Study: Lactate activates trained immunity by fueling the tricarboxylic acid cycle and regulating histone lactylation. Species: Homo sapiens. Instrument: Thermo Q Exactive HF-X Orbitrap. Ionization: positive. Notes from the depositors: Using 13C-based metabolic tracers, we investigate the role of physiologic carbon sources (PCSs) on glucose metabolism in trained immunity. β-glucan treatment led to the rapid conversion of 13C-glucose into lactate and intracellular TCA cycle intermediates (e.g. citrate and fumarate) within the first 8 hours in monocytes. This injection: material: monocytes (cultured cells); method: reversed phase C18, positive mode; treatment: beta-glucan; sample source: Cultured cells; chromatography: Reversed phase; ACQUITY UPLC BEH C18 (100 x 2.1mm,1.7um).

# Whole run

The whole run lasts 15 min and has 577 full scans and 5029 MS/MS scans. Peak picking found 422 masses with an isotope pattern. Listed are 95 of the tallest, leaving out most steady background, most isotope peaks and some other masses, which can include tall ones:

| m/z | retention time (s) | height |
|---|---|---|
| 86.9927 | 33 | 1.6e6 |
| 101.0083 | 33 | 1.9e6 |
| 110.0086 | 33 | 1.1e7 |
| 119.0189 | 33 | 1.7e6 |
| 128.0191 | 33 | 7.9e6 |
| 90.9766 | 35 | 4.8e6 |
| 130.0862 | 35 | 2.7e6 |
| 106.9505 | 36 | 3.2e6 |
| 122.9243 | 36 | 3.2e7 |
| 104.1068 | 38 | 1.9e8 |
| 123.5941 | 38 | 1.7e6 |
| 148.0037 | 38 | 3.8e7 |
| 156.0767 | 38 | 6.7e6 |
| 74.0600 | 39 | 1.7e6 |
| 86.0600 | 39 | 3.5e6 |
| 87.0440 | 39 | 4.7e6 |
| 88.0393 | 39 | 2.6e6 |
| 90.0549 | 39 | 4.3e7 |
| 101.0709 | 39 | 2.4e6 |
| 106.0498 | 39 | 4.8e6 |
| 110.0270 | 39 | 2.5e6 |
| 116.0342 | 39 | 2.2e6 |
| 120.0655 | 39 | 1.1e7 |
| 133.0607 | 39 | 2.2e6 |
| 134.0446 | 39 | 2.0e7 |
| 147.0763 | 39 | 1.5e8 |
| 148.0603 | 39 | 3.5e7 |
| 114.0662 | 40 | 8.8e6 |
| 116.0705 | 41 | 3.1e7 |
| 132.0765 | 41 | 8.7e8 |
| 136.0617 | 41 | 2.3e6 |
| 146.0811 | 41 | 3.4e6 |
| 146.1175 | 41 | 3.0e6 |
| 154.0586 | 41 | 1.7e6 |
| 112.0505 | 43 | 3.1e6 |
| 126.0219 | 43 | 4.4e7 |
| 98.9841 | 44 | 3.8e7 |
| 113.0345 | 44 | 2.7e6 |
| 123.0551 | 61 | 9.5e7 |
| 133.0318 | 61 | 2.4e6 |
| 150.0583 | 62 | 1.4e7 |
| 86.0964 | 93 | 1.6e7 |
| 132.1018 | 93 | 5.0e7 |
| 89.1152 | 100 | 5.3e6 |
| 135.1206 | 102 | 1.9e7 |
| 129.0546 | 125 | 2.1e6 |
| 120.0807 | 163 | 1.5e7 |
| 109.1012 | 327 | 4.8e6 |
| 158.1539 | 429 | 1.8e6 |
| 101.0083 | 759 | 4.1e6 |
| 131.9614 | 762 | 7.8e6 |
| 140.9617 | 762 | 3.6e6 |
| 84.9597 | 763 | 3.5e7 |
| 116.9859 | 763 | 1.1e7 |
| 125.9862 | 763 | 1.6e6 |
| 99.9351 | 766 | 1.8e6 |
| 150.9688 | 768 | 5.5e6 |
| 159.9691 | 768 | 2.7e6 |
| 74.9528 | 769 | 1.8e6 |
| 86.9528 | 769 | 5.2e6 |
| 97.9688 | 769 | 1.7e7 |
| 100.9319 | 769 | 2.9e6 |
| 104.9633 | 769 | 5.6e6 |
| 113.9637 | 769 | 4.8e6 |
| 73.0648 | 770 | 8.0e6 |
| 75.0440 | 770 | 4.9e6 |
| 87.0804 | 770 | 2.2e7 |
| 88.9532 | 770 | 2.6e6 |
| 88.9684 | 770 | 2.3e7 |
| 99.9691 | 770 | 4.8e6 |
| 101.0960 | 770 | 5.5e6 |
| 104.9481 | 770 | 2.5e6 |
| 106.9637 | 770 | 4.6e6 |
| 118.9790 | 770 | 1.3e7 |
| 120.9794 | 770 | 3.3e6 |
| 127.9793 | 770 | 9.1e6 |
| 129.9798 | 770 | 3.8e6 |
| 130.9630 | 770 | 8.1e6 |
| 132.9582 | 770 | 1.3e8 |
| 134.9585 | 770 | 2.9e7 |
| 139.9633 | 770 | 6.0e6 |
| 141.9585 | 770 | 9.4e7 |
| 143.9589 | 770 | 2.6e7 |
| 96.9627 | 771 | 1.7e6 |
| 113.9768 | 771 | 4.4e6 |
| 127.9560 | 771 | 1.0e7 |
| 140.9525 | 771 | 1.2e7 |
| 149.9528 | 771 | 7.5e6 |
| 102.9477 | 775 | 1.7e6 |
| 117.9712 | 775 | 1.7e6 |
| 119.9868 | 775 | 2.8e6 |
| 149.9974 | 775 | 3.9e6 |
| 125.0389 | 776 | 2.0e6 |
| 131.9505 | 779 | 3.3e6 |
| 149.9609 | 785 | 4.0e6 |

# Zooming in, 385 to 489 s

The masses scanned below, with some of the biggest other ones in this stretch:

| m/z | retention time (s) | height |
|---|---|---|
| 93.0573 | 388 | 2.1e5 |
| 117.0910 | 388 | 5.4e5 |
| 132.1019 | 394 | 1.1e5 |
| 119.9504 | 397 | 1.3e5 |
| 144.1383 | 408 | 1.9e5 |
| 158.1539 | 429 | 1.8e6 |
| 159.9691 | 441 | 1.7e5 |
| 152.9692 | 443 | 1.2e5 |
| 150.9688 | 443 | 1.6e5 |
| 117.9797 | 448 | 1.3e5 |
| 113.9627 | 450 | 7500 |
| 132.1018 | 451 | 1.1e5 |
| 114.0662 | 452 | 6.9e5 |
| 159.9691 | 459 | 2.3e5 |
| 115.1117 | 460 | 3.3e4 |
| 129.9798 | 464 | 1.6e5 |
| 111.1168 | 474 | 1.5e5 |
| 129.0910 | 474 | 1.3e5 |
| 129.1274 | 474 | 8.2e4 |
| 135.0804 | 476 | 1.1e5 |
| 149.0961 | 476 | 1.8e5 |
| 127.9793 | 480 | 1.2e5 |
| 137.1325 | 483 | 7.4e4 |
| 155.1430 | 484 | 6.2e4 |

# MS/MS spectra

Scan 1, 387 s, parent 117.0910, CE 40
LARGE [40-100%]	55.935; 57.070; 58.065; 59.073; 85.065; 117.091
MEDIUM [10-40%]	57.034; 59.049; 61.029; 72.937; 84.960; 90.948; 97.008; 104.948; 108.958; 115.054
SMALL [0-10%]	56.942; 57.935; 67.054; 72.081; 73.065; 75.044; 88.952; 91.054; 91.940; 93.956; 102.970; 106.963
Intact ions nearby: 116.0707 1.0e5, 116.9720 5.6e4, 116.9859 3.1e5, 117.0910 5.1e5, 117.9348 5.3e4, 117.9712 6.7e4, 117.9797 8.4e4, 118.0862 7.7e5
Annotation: Precursor loses CH4O to 85.065, C4H8 to 61.029, C2H4O2 to 57.070. C6H13O2+; most likely C6H12O2 as [M+H]+. No structure assigned. Much of the strong signal is not assigned to this ion.

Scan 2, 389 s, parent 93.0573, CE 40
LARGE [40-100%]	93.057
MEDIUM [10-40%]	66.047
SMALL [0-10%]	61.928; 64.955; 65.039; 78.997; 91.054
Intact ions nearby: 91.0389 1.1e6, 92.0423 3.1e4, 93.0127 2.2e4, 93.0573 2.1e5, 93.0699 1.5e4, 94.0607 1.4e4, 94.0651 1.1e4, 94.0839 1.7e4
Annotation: Precursor loses HCN to 66.047. No formula scored well. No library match.

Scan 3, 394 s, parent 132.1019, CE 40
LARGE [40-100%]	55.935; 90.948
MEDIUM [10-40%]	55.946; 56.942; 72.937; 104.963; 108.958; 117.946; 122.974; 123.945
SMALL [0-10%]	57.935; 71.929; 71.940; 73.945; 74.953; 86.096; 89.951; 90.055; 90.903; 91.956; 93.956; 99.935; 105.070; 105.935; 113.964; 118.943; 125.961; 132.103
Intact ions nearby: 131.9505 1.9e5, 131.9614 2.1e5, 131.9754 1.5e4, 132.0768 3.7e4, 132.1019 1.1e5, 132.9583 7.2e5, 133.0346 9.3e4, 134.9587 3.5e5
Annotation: The ion is C6H14NO2+. Much of the strong signal is not assigned to this ion. The spectrum may be mixed.

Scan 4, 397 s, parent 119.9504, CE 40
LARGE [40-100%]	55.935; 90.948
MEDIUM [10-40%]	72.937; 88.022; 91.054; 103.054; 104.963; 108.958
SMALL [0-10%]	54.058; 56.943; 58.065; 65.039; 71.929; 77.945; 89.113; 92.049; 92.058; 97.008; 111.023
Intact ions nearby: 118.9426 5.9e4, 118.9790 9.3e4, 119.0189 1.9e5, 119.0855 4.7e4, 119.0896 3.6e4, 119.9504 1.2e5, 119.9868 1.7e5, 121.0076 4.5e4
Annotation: Likely iron adduct ion: FeCH4O3+. The spectrum may be mixed.

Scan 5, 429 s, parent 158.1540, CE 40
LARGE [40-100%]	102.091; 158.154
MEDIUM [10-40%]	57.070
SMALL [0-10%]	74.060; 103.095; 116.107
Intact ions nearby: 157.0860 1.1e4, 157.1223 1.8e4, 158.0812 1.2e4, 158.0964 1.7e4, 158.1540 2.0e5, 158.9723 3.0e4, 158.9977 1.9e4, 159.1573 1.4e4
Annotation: C9H20NO+; most likely C9H19NO as [M+H]+. No structure assigned.

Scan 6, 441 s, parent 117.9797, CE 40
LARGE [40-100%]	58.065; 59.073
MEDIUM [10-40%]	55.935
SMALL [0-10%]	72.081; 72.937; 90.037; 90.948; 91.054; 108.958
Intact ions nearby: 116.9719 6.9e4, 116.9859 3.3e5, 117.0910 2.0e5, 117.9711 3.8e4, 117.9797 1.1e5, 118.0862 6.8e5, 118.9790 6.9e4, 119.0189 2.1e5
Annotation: No formula scored well. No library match. The spectrum may be mixed.

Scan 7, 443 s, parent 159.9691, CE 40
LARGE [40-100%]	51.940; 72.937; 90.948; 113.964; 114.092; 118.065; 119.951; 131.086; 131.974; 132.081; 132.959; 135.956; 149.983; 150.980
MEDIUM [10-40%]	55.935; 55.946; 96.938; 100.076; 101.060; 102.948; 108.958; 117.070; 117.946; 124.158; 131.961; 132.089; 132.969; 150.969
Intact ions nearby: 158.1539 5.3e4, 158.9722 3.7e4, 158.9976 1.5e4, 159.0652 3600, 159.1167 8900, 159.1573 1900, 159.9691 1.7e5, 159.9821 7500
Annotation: Reads as inorganic or metal-containing ion.

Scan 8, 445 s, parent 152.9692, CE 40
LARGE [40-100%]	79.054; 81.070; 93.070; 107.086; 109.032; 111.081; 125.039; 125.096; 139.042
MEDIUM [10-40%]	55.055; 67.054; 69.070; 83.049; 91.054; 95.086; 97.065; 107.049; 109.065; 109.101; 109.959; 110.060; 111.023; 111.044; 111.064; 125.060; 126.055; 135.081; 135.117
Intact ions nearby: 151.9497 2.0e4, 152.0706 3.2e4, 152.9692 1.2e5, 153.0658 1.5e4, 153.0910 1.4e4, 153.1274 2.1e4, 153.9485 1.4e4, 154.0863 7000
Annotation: No formula scored well. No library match.

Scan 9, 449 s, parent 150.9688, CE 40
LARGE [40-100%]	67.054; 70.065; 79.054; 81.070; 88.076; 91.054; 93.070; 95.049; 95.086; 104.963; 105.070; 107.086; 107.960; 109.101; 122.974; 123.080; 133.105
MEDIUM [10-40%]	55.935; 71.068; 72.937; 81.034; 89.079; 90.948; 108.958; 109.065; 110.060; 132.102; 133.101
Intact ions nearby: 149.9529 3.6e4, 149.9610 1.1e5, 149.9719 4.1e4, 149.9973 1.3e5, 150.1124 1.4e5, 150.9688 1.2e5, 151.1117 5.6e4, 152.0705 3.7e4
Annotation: Precursor loses CO to 122.974, C2H2O to 108.958, CH2O2 to 104.963, C2H4O2 to 90.948. No formula scored well. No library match.

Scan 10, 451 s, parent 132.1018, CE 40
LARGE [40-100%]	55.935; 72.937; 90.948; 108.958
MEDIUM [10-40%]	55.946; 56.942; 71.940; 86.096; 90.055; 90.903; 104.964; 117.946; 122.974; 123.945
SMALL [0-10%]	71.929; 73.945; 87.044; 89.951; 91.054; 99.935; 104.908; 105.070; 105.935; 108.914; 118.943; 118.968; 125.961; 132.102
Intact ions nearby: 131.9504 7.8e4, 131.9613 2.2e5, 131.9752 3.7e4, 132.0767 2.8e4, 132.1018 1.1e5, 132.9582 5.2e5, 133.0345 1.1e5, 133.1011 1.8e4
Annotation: The ion is C6H14NO2+. Much of the strong signal is not assigned to this ion. The spectrum may be mixed.

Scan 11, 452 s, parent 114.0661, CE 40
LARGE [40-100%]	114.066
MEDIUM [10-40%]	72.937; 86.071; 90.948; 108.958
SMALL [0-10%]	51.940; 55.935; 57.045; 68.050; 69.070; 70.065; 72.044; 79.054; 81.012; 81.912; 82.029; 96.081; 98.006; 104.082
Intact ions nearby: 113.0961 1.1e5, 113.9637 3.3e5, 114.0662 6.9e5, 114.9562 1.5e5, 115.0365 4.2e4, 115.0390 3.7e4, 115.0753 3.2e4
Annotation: Precursor loses CO to 86.071. Tentatively Creatinine, CN1CC(=O)NC1=N (C4H7N3O, [M+H]+).

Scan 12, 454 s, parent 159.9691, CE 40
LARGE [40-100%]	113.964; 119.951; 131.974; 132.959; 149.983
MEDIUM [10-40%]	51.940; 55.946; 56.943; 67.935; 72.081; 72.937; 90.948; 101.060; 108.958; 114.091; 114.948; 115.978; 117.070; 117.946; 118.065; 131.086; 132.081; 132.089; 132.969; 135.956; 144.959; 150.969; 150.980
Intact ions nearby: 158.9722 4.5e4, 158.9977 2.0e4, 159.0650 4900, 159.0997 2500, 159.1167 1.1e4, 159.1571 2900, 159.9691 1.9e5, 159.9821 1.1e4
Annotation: Reads as inorganic or metal-containing ion.

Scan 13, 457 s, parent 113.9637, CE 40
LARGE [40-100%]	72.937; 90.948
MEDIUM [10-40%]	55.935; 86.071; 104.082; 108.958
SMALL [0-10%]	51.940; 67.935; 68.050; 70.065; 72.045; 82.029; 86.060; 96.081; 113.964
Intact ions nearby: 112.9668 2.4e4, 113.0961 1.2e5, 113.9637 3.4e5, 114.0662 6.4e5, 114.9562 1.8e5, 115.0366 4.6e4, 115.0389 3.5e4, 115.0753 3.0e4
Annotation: No formula scored well. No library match. The spectrum may be mixed.

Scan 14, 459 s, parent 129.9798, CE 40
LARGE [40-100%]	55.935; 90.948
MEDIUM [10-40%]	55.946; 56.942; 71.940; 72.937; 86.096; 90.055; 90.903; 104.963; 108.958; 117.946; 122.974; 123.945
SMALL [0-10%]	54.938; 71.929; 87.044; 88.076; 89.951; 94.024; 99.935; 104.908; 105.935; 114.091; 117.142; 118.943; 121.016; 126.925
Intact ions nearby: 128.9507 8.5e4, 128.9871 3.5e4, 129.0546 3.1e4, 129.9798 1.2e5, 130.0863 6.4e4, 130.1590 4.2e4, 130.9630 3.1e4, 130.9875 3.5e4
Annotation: Reads as inorganic or metal-containing ion. The spectrum may be mixed.

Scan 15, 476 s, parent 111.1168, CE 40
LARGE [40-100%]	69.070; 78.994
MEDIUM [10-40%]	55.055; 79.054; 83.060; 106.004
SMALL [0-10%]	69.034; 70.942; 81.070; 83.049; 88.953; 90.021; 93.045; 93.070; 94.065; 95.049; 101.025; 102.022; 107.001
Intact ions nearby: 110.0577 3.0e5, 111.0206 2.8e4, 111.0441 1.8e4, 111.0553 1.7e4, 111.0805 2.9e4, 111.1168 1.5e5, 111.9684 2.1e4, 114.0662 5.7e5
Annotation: The ion is C8H15+.
Candidates for C8H16O [M+H-H2O]+, with the chance of each:
- Octanal, CCCCCCCC=O, p=0.13
- 1-Octen-3-ol, C=CC(O)CCCCC, p=0.06
- 2-Octen-4-ol, CC=CC(O)CCCC, p=0.05
- 3-Octen-2-ol, CCCCC=CC(C)O, p=0.04
- none of these, p=0.72

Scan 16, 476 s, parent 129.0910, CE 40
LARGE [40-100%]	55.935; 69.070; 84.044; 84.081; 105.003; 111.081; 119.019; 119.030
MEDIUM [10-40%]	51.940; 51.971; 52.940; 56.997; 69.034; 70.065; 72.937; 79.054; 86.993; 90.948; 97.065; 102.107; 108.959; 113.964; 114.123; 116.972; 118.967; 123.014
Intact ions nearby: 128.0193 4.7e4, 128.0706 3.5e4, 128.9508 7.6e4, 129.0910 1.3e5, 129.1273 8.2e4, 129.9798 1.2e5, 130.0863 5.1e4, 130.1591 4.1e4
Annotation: Precursor loses H2O to 111.081, C2H4O2 to 69.070. No formula scored well. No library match. The spectrum may be mixed.

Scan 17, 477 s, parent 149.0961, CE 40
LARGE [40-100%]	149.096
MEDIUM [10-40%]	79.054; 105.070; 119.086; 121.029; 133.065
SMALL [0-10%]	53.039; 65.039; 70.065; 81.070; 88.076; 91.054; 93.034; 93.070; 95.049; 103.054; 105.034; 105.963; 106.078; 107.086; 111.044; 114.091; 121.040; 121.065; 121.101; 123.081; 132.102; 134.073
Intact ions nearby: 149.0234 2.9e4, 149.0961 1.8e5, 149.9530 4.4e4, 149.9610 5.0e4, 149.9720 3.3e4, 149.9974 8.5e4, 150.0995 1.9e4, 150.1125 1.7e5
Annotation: Precursor loses CO to 121.101, CH2O to 119.086, C2H6O to 103.054. No formula scored well. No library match.

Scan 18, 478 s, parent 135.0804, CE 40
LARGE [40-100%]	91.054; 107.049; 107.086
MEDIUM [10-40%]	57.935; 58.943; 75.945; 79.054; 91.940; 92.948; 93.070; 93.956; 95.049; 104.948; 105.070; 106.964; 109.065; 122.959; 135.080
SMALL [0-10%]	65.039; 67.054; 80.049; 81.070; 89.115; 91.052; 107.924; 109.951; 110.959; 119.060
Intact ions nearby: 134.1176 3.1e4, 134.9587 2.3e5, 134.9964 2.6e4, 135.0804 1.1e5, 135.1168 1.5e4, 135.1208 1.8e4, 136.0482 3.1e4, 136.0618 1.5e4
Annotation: The ion is C9H11O+.

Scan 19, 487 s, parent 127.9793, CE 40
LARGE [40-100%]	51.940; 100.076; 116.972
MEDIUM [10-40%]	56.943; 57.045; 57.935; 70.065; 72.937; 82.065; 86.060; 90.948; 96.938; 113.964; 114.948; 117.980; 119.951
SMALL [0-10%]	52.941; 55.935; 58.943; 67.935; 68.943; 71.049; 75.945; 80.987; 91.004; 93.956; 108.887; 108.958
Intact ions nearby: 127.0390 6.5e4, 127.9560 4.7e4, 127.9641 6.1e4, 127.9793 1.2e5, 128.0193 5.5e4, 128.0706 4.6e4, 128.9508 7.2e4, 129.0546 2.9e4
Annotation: Reads as inorganic or metal-containing ion. The spectrum may be mixed.

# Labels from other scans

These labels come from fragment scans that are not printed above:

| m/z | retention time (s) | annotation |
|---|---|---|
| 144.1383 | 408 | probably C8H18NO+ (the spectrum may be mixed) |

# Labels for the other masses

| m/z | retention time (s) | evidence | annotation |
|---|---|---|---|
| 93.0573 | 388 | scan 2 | no label |
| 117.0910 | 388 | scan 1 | probably C6H12O2 [M+H]+ (the spectrum may be mixed) |
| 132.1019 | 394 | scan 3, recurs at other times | probably C6H14NO2+ (the spectrum may be mixed) (perhaps background, or a peak's tail) |
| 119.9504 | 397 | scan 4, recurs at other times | probably an iron adduct ion (perhaps background, or a peak's tail) |
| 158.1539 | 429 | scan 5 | probably C9H19NO [M+H]+ |
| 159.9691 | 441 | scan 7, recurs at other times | probably an inorganic or metal-containing ion (perhaps background, or a peak's tail) |
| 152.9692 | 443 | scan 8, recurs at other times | no label (perhaps background, or a peak's tail) |
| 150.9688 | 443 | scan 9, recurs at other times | no label (perhaps background, or a peak's tail) |
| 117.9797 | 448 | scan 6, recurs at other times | no label (perhaps background, or a peak's tail) |
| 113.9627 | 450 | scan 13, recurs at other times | no label (perhaps background, or a peak's tail) |
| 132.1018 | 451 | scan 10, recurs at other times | probably C6H14NO2+ (the spectrum may be mixed) (perhaps background, or a peak's tail) |
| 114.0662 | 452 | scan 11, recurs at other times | tentatively Creatinine, C4H7N3O [M+H]+ (perhaps background, or a peak's tail) |
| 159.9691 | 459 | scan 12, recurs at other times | probably an inorganic or metal-containing ion (perhaps background, or a peak's tail) |
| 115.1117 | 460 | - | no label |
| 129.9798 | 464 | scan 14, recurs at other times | probably an inorganic or metal-containing ion (perhaps background, or a peak's tail) |
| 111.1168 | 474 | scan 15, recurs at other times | C8H15+ (perhaps background, or a peak's tail) |
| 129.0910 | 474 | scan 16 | no label |
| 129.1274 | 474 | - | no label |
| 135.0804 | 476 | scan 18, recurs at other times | C9H11O+ (perhaps background, or a peak's tail) |
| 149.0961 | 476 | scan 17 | no label |
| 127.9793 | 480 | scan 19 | probably an inorganic or metal-containing ion |
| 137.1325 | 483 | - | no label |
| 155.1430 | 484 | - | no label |